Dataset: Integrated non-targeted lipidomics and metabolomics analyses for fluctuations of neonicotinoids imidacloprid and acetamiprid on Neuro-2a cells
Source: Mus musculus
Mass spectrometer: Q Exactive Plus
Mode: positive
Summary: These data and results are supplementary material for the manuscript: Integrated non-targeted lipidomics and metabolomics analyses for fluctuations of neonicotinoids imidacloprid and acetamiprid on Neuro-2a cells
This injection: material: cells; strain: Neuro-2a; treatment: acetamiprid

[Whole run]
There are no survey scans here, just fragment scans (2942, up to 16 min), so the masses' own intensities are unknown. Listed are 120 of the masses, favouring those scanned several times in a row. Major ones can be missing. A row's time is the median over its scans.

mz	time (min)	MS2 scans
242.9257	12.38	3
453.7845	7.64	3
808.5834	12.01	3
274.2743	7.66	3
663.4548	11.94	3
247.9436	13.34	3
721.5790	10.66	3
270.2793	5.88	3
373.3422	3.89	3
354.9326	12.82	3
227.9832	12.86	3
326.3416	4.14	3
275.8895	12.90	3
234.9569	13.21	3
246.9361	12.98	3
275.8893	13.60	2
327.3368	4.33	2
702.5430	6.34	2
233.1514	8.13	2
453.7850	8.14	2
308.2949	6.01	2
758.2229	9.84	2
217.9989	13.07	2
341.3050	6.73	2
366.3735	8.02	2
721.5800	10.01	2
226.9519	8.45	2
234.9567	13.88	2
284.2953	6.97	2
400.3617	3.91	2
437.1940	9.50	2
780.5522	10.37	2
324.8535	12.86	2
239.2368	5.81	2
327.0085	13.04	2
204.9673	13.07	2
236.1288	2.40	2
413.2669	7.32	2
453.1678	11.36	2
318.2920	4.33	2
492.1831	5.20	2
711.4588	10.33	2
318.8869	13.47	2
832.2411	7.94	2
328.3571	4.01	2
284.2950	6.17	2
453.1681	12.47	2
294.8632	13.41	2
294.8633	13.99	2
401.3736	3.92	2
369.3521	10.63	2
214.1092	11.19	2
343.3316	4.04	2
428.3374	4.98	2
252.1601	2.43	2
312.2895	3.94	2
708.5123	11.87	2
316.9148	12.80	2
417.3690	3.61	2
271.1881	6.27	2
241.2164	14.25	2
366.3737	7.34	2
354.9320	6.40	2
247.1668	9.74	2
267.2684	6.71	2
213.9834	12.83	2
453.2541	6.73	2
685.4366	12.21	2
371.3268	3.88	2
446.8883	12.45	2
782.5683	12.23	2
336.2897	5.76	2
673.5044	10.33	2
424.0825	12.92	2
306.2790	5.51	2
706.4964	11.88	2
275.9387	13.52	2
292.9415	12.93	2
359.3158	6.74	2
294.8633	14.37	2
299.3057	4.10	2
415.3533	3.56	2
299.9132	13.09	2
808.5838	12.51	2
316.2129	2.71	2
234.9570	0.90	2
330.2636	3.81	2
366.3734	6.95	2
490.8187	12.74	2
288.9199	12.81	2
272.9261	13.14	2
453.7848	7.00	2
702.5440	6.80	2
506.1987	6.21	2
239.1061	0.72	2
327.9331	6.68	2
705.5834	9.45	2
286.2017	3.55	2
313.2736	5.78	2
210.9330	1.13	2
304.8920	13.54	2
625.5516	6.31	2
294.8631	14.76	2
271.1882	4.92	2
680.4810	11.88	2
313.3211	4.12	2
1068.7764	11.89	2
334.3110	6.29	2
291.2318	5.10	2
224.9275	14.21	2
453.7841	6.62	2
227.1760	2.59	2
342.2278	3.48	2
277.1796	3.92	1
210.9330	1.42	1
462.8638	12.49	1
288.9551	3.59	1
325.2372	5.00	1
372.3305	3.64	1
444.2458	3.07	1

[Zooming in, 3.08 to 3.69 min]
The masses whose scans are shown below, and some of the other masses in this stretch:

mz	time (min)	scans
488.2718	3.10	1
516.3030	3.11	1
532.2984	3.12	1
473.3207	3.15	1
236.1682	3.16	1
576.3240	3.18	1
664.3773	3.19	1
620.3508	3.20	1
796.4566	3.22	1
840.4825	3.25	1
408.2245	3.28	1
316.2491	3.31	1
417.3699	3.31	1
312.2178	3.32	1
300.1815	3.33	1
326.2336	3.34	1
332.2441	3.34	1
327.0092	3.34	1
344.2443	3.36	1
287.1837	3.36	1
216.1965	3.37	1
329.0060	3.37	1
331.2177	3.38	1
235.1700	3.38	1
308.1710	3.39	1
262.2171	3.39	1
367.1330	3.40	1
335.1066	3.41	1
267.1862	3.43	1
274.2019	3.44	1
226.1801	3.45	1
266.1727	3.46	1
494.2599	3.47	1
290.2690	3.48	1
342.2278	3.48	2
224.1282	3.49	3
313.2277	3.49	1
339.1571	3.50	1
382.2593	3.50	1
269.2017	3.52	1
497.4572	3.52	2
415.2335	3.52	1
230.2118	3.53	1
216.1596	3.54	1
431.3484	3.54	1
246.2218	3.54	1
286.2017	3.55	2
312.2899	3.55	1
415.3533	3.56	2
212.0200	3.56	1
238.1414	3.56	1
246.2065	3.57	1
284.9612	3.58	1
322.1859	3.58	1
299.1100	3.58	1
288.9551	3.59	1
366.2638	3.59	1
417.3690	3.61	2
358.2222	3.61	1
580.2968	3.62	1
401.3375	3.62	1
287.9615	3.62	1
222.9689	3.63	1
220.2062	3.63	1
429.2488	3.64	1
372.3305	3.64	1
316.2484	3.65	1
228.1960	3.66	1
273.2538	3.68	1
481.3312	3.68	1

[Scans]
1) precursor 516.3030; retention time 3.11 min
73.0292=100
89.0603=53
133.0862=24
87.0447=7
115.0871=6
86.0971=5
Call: Low-mass fragments fit 133.0862 C6H13O3+, 115.0871 C5H11N2O+, 89.0603 C4H9O2+, 87.0447 C4H7O2+, 73.0292 C3H5O2+. Tentative formulas, best first: C22H46NO12+, score 0.21. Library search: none.

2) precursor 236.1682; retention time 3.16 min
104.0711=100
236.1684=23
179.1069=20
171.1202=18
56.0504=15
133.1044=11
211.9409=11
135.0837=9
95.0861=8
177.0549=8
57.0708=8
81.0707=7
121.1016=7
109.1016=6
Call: Tentative formulas, best first: C11H26NO2S+, score 0.64. The first would be C11H25NO2S as [M+H]+. If C11H26NO2S+: fragment formulas: 171.1202 C10H19S+, 135.0837 C6H15OS+, 133.1044 C7H17S+, 121.1016 C9H13+, 109.1016 C8H13+, 104.0711 C4H10NO2+, 95.0861 C7H11+, 81.0707 C6H9+, 57.0708 C4H9+, 56.0504 C3H6N+. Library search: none.

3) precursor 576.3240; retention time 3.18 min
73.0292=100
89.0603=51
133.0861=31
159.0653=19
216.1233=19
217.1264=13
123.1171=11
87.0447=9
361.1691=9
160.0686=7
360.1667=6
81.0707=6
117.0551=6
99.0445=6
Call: Best ion formula, uncertain: C24H50NO14+. A better scan would help confirm this. Estimated probability 0.74.
Ranked candidates for C24H46O14 [M+NH4]+:
- O=COCCOCCOCCOCCOCCOCCOCCOCCOCCOCCOCCOC=O (in silico), p=0.09
- O=C(O)CCOCCOCCOCCOCCOCCOCCOCCOCCOCCOCCC(=O)O, p=0.08
- none of these, p=0.83
Fragment ions:
- 73.0292 C3H5O2+
- 81.0707 C6H9+
- 87.0447 C4H7O2+
- 89.0603 C4H9O2+
- 99.0445 C5H7O2+
- 117.0551 C5H9O3+
- 123.1171 C9H15+
- 133.0861 C6H13O3+
- 159.0653 C7H11O4+
- 216.1233 C10H18NO4+

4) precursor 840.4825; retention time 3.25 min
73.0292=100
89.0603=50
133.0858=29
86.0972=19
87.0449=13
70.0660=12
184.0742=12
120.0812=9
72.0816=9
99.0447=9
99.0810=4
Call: Low-mass fragments fit 120.0812 C8H10N+, 99.0447 C5H7O2+, 89.0603 C4H9O2+, 87.0449 C4H7O2+, 86.0972 C5H12N+, 73.0292 C3H5O2+, 72.0816 C4H10N+, 70.0660 C4H8N+. No formula scored well. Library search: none.

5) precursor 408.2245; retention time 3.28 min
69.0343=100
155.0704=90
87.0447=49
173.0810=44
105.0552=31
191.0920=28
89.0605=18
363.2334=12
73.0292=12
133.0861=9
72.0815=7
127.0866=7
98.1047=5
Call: Ion C18H34NO9+, likely [M+NH4]+ of C18H30O9; structure open. Estimated probability 0.90.
Ranked candidates for C18H30O9 [M+NH4]+:
- CCOC(=O)CC(C)OC(=O)CC(C)OC(=O)CC(C)OC(=O)CC(C)O (in silico), p=0.21
- none of these, p=0.79
Fragment ions:
- 69.0343 C4H5O+
- 73.0292 C3H5O2+
- 87.0447 C4H7O2+
- 89.0605 C4H9O2+
- 105.0552 C4H9O3+
- 133.0861 C6H13O3+
- 155.0704 C8H11O3+
- 173.0810 C8H13O4+
- 191.0920 C8H15O5+

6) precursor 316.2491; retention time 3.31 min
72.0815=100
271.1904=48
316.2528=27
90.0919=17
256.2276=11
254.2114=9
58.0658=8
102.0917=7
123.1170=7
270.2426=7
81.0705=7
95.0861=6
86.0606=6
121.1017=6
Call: Composition C17H34NO4+; not identified further. Estimated probability 0.99.
Fragment ions:
- 58.0658 C3H8N+
- 72.0815 C4H10N+
- 81.0705 C6H9+
- 86.0606 C4H8NO+
- 90.0919 C4H12NO+
- 95.0861 C7H11+
- 102.0917 C5H12NO+
- 121.1017 C9H13+
- 123.1170 C9H15+
- 254.2114 C15H28NO2+ (C2H6O2 lost)
- 256.2276 C15H30NO2+ (C2H4O2 lost)
- 270.2426 C16H32NO2+ (CH2O2 lost)
- 271.1904 C15H27O4+ (C2H7N lost)
- 316.2528 C17H34NO4+ (precursor)

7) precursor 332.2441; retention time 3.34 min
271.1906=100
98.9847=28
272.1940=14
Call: Tentative formulas, best first: C17H34NO5+, score 0.22. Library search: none.

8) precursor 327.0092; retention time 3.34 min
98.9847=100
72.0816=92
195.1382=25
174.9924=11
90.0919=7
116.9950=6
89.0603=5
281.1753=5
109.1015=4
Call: Low-mass fragments fit 90.0919 C4H12NO+, 72.0816 C4H10N+. No formula scored well. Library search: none.

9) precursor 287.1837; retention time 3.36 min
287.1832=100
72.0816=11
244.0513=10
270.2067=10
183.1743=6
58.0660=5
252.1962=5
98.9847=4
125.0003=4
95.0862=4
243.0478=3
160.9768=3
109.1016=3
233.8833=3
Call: Low-mass fragments fit 109.1016 C8H13+, 95.0862 C7H11+, 72.0816 C4H10N+, 58.0660 C3H8N+. No formula scored well. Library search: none.

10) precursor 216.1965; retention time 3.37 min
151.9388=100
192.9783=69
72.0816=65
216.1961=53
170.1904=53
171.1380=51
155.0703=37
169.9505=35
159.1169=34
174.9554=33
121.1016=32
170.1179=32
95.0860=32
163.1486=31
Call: Best ion formula, uncertain: C12H26NO2+.

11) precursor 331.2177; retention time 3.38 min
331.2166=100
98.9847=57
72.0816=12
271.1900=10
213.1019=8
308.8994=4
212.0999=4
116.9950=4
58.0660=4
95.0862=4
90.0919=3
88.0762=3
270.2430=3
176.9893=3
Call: Low-mass fragments fit 95.0862 C7H11+, 90.0919 C4H12NO+, 88.0762 C4H10NO+, 72.0816 C4H10N+, 58.0660 C3H8N+. No formula scored well. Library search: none.

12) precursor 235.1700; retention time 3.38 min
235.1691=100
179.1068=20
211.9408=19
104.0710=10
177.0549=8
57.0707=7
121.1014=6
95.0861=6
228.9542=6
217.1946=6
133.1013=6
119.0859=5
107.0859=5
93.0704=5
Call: Composition C15H23O2+; not identified further. Estimated probability 0.97.
Fragment ions:
- 57.0707 C4H9+
- 93.0704 C7H9+
- 95.0861 C7H11+
- 107.0859 C8H11+
- 119.0859 C9H11+
- 121.1014 C9H13+
- 133.1013 C10H13+
- 179.1068 C11H15O2+ (C4H8 lost)
- 235.1691 C15H23O2+ (precursor)

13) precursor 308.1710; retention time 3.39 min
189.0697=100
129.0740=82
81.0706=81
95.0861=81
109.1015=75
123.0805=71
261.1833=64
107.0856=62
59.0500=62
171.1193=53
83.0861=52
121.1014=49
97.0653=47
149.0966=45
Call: Best ion formula, uncertain: C13H26NO7+. This spectrum alone may not be enough to confirm it. Estimated probability 0.60.
Fragment ions:
- 59.0500 C3H7O+
- 81.0706 C6H9+
- 83.0861 C6H11+
- 95.0861 C7H11+
- 97.0653 C6H9O+
- 107.0856 C8H11+
- 109.1015 C8H13+
- 121.1014 C9H13+
- 123.0805 C8H11O+
- 149.0966 C10H13O+

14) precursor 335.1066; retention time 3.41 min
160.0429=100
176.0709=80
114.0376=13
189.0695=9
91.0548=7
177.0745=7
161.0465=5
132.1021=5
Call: Putatively Penicillin G (C16H18N2O4S, [M+H]+): c1ccccc1CC(=O)NC1C(=O)N2C1SC(C)(C)C2C(=O)O. Belongs to Organic acids and derivatives > Carboxylic acids and derivatives.
Fragment ions:
- 91.0548 C7H7+ benzyl/tropylium
- 114.0376 C5H8NS+
- 160.0429 C6H10NO2S+
- 176.0709 C10H10NO2+

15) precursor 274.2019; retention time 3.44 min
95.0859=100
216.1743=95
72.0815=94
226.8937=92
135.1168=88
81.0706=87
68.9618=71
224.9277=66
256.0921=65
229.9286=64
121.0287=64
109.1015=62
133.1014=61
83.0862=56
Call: Best ion formula, uncertain: C14H28NO4+. Estimated probability 0.55.
Fragment ions:
- 72.0815 C4H10N+
- 81.0706 C6H9+
- 83.0862 C6H11+
- 95.0859 C7H11+
- 109.1015 C8H13+
- 121.0287 C7H5O2+
- 133.1014 C10H13+
- 135.1168 C10H15+

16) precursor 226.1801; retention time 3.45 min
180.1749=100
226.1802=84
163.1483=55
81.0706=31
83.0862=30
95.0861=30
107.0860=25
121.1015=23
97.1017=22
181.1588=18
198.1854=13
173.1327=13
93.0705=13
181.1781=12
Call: Composition C13H24NO2+; not identified further. Estimated probability 1.00.
Ranked candidates:
- 13-amino-13-oxotridecanoic acid, NC(=O)CCCCCCCCCCCC(=O)O as [M+H-H2O]+ (in silico), p=0.09
- azacyclotetradecane-2,14-dione, O=C1CCCCCCCCCCCC(=O)N1 as [M+H]+, p=0.03
- 12-(methylamino)-12-oxododecanoic acid, CNC(=O)CCCCCCCCCCC(=O)O as [M+H-H2O]+, p=0.03
- none of these, p=0.85
Fragment ions:
- 81.0706 C6H9+
- 83.0862 C6H11+
- 93.0705 C7H9+
- 95.0861 C7H11+
- 97.1017 C7H13+
- 107.0860 C8H11+
- 121.1015 C9H13+
- 163.1483 C12H19+ (CH5NO2 lost)
- 173.1327 C13H17+ (2 H2O + NH3 lost)
- 180.1749 C12H22N+ (CH2O2 lost)
- 181.1588 C12H21O+ (CH3NO lost)
- 198.1854 C12H24NO+ (CO lost)
- 226.1802 C13H24NO2+ (precursor)

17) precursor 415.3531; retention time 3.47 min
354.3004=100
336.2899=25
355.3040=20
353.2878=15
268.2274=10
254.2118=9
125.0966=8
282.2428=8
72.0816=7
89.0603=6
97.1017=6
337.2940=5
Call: Ion C23H47N2O4+, likely [M+H]+ of C23H46N2O4; structure open. Estimated probability 0.78.
Ranked candidates for C23H46N2O4 [M+H]+:
- C[N+](C)([O-])CCCNC(=O)CCCCCCCCCCCCCCCCC(=O)O (in silico), p=0.18
- none of these, p=0.82
Fragment ions:
- 72.0816 C4H10N+
- 97.1017 C7H13+
- 125.0966 C8H13O+
- 254.2118 C15H28NO2+
- 268.2274 C16H30NO2+
- 282.2428 C17H32NO2+
- 336.2899 C21H38NO2+
- 354.3004 C21H40NO3+ (C2H7NO lost)

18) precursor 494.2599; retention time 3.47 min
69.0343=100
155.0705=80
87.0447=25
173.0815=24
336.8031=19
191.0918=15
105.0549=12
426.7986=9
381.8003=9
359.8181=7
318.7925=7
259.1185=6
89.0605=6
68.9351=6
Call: Ion C22H40NO11+, likely [M+NH4]+ of C22H36O11; structure open. Estimated probability 0.95. Class: Carboxylic acids and derivatives.
Ranked candidates for C22H36O11 [M+NH4]+:
- CCOC(=O)CC(C)OC(=O)CC(C)OC(=O)CC(C)OC(=O)CC(C)OC(=O)CC(C)O (in silico), p=0.19
- none of these, p=0.81
Fragment ions:
- 69.0343 C4H5O+
- 87.0447 C4H7O2+
- 89.0605 C4H9O2+
- 105.0549 C4H9O3+
- 155.0705 C8H11O3+
- 173.0815 C8H13O4+
- 191.0918 C8H15O5+
- 259.1185 C12H19O6+

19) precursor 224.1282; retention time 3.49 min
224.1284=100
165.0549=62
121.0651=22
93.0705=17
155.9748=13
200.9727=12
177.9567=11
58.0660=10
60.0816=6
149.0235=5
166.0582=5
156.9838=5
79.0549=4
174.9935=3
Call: Best ion formula, uncertain: C12H18NO3+. Estimated probability 0.76.
Fragment ions:
- 58.0660 C3H8N+
- 60.0816 C3H10N+
- 79.0549 C6H7+
- 93.0705 C7H9+
- 121.0651 C8H9O+
- 165.0549 C9H9O3+ (C3H9N lost)
- 224.1284 C12H18NO3+ (precursor)

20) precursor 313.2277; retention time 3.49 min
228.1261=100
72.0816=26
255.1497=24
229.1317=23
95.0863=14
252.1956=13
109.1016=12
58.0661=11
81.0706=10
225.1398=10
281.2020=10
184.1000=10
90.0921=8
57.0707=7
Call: Best ion formula, uncertain: C20H29N2O+. Estimated probability 0.53.
Fragment ions:
- 57.0707 C4H9+
- 58.0661 C3H8N+
- 72.0816 C4H10N+
- 81.0706 C6H9+
- 90.0921 C4H12NO+
- 95.0863 C7H11+
- 109.1016 C8H13+
- 225.1398 C15H17N2+ (C5H12O lost)
- 228.1261 C14H16N2O+•
- 255.1497 C16H19N2O+ (C4H10 lost)
- 281.2020 C19H25N2+ (CH4O lost)

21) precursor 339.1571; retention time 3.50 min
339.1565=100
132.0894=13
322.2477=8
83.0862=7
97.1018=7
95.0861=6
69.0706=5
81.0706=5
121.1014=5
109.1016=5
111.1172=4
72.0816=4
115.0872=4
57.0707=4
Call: Low-mass fragments fit 121.1014 C9H13+, 115.0872 C5H11N2O+, 111.1172 C8H15+, 109.1016 C8H13+, 97.1018 C7H13+, 95.0861 C7H11+, 83.0862 C6H11+, 81.0706 C6H9+, 72.0816 C4H10N+, 69.0706 C5H9+, 57.0707 C4H9+. No formula scored well. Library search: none.

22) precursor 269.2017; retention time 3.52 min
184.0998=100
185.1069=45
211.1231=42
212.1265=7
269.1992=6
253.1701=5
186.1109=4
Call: C18H24N2, seen as [M+H]+; assigned to 6PPD, CC(C)CC(C)Nc1ccc(Nc2ccccc2)cc1. Estimated probability 0.93. Class: Organonitrogen compounds.
Ranked candidates for C18H24N2 [M+H]+:
- 6PPD, CC(C)CC(C)Nc1ccc(Nc2ccccc2)cc1, p=0.93
- none of these, p=0.07
Fragment ions:
- 184.0998 C12H12N2+•
- 211.1231 C14H15N2+ from *C(C)Nc1ccc(Nc2ccccc2)cc1
- 253.1701 C17H21N2+ (CH4 lost)
- 269.1992 C18H25N2+ (precursor)

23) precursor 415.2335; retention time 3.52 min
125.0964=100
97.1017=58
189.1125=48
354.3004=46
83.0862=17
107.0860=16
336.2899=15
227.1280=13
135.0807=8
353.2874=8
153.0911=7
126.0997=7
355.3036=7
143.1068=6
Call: Composition C21H35O8+; not identified further. Estimated probability 0.94.
Fragment ions:
- 83.0862 C6H11+
- 97.1017 C7H13+
- 107.0860 C8H11+
- 125.0964 C8H13O+
- 135.0807 C9H11O+
- 143.1068 C8H15O2+
- 153.0911 C9H13O2+
- 189.1125 C9H17O4+
- 227.1280 C12H19O4+

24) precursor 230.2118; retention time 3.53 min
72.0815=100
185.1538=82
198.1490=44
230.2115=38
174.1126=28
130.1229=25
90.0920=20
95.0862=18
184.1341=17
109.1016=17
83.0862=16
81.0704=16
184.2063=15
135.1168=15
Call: Ion C13H28NO2+, likely [M+H]+ of C13H27NO2; structure open. Estimated probability 0.82.
Fragment ions:
- 72.0815 C4H10N+
- 81.0704 C6H9+
- 83.0862 C6H11+
- 90.0920 C4H12NO+
- 95.0862 C7H11+
- 109.1016 C8H13+
- 130.1229 C7H16NO+
- 135.1168 C10H15+
- 184.2063 C12H26N+ (CH2O2 lost)
- 185.1538 C11H21O2+ (C2H7N lost)
- 230.2115 C13H28NO2+ (precursor)

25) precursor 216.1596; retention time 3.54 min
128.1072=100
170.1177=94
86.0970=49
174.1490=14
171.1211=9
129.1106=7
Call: C11H21NO3, seen as [M+H]+; assigned to Ethyl 3-(N-butylacetamido)propionate, CCCCN(CCC(=O)OCC)C(C)=O. Estimated probability 0.95. Class: Carboxylic acids and derivatives.
Ranked candidates for C11H21NO3 [M+H]+:
- Ethyl 3-(N-butylacetamido)propionate, CCCCN(CCC(=O)OCC)C(C)=O, p=0.95
- none of these, p=0.05
Fragment ions:
- 86.0970 C5H12N+
- 128.1072 C7H14NO+ from *CN(CCCC)C(C)=O
- 170.1177 C9H16NO2+ (C2H6O lost)
- 174.1490 C9H20NO2+ (C2H2O lost)

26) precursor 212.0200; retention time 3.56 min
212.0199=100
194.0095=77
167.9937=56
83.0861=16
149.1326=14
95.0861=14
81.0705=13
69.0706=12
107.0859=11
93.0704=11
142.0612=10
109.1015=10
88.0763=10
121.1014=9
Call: Best ion formula, uncertain: C9H10NOS2+. Estimated probability 0.57.
Ranked candidates for C9H9NOS2 [M+H]+:
- 2-(1,3-benzothiazol-2-ylsulfanyl)ethanol, OCCSc1nc2ccccc2s1, p=0.39
- none of these, p=0.61
Fragment ions:
- 81.0705 C6H9+
- 93.0704 C7H9+
- 167.9937 C7H6NS2+ (C2H4O lost)
- 194.0095 C9H8NS2+ (H2O lost)
- 212.0199 C9H10NOS2+ (precursor)

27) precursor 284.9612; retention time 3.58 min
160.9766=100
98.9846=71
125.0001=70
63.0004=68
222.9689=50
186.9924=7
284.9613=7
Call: Putatively Tris(2-chloroethyl) phosphate (C6H12Cl3O4P, [M+H]+): O=P(OCCCl)(OCCCl)OCCCl

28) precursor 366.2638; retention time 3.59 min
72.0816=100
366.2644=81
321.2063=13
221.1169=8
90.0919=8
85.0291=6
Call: Best ion formula, uncertain: C21H36NO4+. Estimated probability 0.60.
Fragment ions:
- 72.0816 C4H10N+
- 85.0291 C4H5O2+
- 90.0919 C4H12NO+
- 321.2063 C19H29O4+ (C2H7N lost)
- 366.2644 C21H36NO4+ (precursor)

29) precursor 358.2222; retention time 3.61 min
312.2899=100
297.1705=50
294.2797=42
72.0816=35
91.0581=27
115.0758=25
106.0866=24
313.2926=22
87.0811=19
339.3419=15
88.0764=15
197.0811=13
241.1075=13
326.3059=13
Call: Best ion formula, uncertain: C18H32NO6+.

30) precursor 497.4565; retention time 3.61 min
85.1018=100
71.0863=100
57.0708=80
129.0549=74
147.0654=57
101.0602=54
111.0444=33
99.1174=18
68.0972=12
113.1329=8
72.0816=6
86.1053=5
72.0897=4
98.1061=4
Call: C31H61O4+ fits the precursor's mass; [M+H]+ of C31H60O4. Structure not assigned.
Fragment ions:
- 57.0708 C4H9+
- 71.0863 C5H11+
- 85.1018 C6H13+
- 99.1174 C7H15+
- 101.0602 C5H9O2+
- 111.0444 C6H7O2+
- 113.1329 C8H17+
- 129.0549 C6H9O3+
- 147.0654 C6H11O4+

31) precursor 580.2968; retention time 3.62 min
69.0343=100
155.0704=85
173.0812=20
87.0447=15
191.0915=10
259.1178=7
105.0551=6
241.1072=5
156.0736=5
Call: Ion C26H46NO13+, likely [M+NH4]+ of C26H42O13; structure open. Estimated probability 0.91. Class: Carboxylic acids and derivatives.
Ranked candidates for C26H42O13 [M+NH4]+:
- CCOC(=O)CC(C)OC(=O)CC(C)OC(=O)CC(C)OC(=O)CC(C)OC(=O)CC(C)OC(=O)CC(C)O (in silico), p=0.21
- none of these, p=0.79
Fragment ions:
- 69.0343 C4H5O+
- 87.0447 C4H7O2+
- 105.0551 C4H9O3+
- 155.0704 C8H11O3+
- 173.0812 C8H13O4+
- 191.0915 C8H15O5+
- 241.1072 C12H17O5+
- 259.1178 C12H19O6+

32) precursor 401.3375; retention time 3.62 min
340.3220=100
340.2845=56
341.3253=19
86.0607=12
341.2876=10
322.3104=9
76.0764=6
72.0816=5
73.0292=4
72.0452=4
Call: Best ion formula, uncertain: C22H45N2O4+. Estimated probability 0.53.
Fragment ions:
- 72.0452 C3H6NO+
- 72.0816 C4H10N+
- 73.0292 C3H5O2+
- 76.0764 C3H10NO+
- 86.0607 C4H8NO+
- 322.3104 C21H40NO+ (CH5NO3 lost)
- 340.2845 C20H38NO3+ (C2H7NO lost)
- 340.3220 C21H42NO2+ (CH3NO2 lost)

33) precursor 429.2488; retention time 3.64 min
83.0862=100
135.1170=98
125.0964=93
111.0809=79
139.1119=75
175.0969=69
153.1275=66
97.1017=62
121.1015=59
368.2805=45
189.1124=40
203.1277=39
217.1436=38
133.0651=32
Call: Low-mass fragments fit 135.1170 C10H15+, 125.0964 C8H13O+, 121.1015 C9H13+, 111.0809 C7H11O+, 97.1017 C7H13+, 83.0862 C6H11+. No formula scored well. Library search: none.

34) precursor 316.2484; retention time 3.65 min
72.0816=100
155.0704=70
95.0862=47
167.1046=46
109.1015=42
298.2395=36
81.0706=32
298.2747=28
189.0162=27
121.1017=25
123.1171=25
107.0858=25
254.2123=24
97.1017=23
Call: Composition C17H34NO4+; not identified further. Estimated probability 0.98.
Fragment ions:
- 81.0706 C6H9+
- 95.0862 C7H11+
- 97.1017 C7H13+
- 107.0858 C8H11+
- 109.1015 C8H13+
- 121.1017 C9H13+
- 123.1171 C9H15+
- 155.0704 C8H11O3+
- 254.2123 C15H28NO2+ (C2H6O2 lost)
- 298.2395 C17H32NO3+ (H2O lost)

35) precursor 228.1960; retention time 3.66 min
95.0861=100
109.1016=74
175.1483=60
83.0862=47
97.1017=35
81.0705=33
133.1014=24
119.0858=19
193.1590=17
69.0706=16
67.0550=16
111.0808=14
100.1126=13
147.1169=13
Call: Composition C13H26NO2+; not identified further. Estimated probability 1.00.
Fragment ions:
- 67.0550 C5H7+
- 69.0706 C5H9+
- 81.0705 C6H9+
- 83.0862 C6H11+
- 95.0861 C7H11+
- 97.1017 C7H13+
- 100.1126 C6H14N+
- 109.1016 C8H13+
- 111.0808 C7H11O+
- 119.0858 C9H11+
- 133.1014 C10H13+
- 147.1169 C11H15+
- 175.1483 C13H19+ (2 H2O + NH3 lost)
- 193.1590 C13H21O+ (H2O + NH3 lost)

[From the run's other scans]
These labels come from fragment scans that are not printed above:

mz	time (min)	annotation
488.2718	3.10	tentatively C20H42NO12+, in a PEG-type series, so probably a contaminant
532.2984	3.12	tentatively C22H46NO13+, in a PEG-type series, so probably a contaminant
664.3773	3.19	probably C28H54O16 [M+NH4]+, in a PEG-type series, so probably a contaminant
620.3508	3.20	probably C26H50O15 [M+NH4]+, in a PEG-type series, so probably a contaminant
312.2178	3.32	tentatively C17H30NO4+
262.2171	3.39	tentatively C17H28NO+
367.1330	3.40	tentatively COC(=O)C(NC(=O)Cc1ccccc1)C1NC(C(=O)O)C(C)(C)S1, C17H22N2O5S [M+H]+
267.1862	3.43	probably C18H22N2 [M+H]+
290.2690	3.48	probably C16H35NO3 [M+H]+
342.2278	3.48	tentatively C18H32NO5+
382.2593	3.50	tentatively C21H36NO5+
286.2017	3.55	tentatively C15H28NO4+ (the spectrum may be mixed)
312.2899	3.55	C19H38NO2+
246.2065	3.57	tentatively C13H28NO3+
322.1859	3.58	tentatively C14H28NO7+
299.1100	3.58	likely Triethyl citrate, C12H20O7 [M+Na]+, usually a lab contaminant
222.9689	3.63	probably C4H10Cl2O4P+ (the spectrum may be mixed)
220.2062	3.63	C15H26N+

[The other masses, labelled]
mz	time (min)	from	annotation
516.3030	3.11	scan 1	no label
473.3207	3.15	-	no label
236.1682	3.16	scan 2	no label
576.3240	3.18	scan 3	tentatively C24H50NO14+, in a PEG-type series, so probably a contaminant
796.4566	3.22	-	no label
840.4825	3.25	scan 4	no label
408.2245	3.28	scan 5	probably C18H30O9 [M+NH4]+
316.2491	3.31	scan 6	C17H34NO4+
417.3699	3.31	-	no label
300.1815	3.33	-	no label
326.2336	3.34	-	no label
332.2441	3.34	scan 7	no label
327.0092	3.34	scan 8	no label
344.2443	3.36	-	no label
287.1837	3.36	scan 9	no label
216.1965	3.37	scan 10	tentatively C12H26NO2+
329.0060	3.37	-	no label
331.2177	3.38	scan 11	no label
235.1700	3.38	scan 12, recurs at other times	C15H23O2+ (perhaps background, or a peak's tail)
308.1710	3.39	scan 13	tentatively C13H26NO7+
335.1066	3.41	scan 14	putatively Penicillin G, C16H18N2O4S [M+H]+
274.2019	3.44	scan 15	tentatively C14H28NO4+
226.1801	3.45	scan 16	C13H24NO2+
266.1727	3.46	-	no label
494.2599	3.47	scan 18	probably C22H36O11 [M+NH4]+
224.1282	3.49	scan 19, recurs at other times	tentatively C12H18NO3+ (perhaps background, or a peak's tail)
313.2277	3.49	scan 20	tentatively C20H29N2O+
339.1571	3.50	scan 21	no label
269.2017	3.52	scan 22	6PPD, C18H24N2 [M+H]+, usually a lab contaminant
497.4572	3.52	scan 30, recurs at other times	probably C31H60O4 [M+H]+ (perhaps background, or a peak's tail)
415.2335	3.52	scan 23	C21H35O8+
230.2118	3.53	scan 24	probably C13H27NO2 [M+H]+
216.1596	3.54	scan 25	Ethyl 3-(N-butylacetamido)propionate, C11H21NO3 [M+H]+
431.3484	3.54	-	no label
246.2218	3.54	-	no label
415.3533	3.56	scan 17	probably C23H46N2O4 [M+H]+
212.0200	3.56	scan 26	tentatively C9H10NOS2+
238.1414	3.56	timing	probably [M+Na]+ of the molecule that gives 216.1596 (Ethyl 3-(N-butylacetamido)propionate)
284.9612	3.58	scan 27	putatively Tris(2-chloroethyl) phosphate, C6H12Cl3O4P [M+H]+, usually a lab contaminant
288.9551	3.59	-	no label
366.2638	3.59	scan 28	tentatively C21H36NO4+
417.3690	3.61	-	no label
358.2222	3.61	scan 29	tentatively C18H32NO6+
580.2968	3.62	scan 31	probably C26H42O13 [M+NH4]+
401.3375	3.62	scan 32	tentatively C22H45N2O4+
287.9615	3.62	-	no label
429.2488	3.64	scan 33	no label
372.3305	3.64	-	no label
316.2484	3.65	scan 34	C17H34NO4+
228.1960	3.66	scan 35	C13H26NO2+
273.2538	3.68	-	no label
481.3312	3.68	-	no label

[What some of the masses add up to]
- At 3.54 min, 2 masses probably come from one molecule, Ethyl 3-(N-butylacetamido)propionate (C11H21NO3): 216.1596 [M+H]+ and 238.1414 [M+Na]+.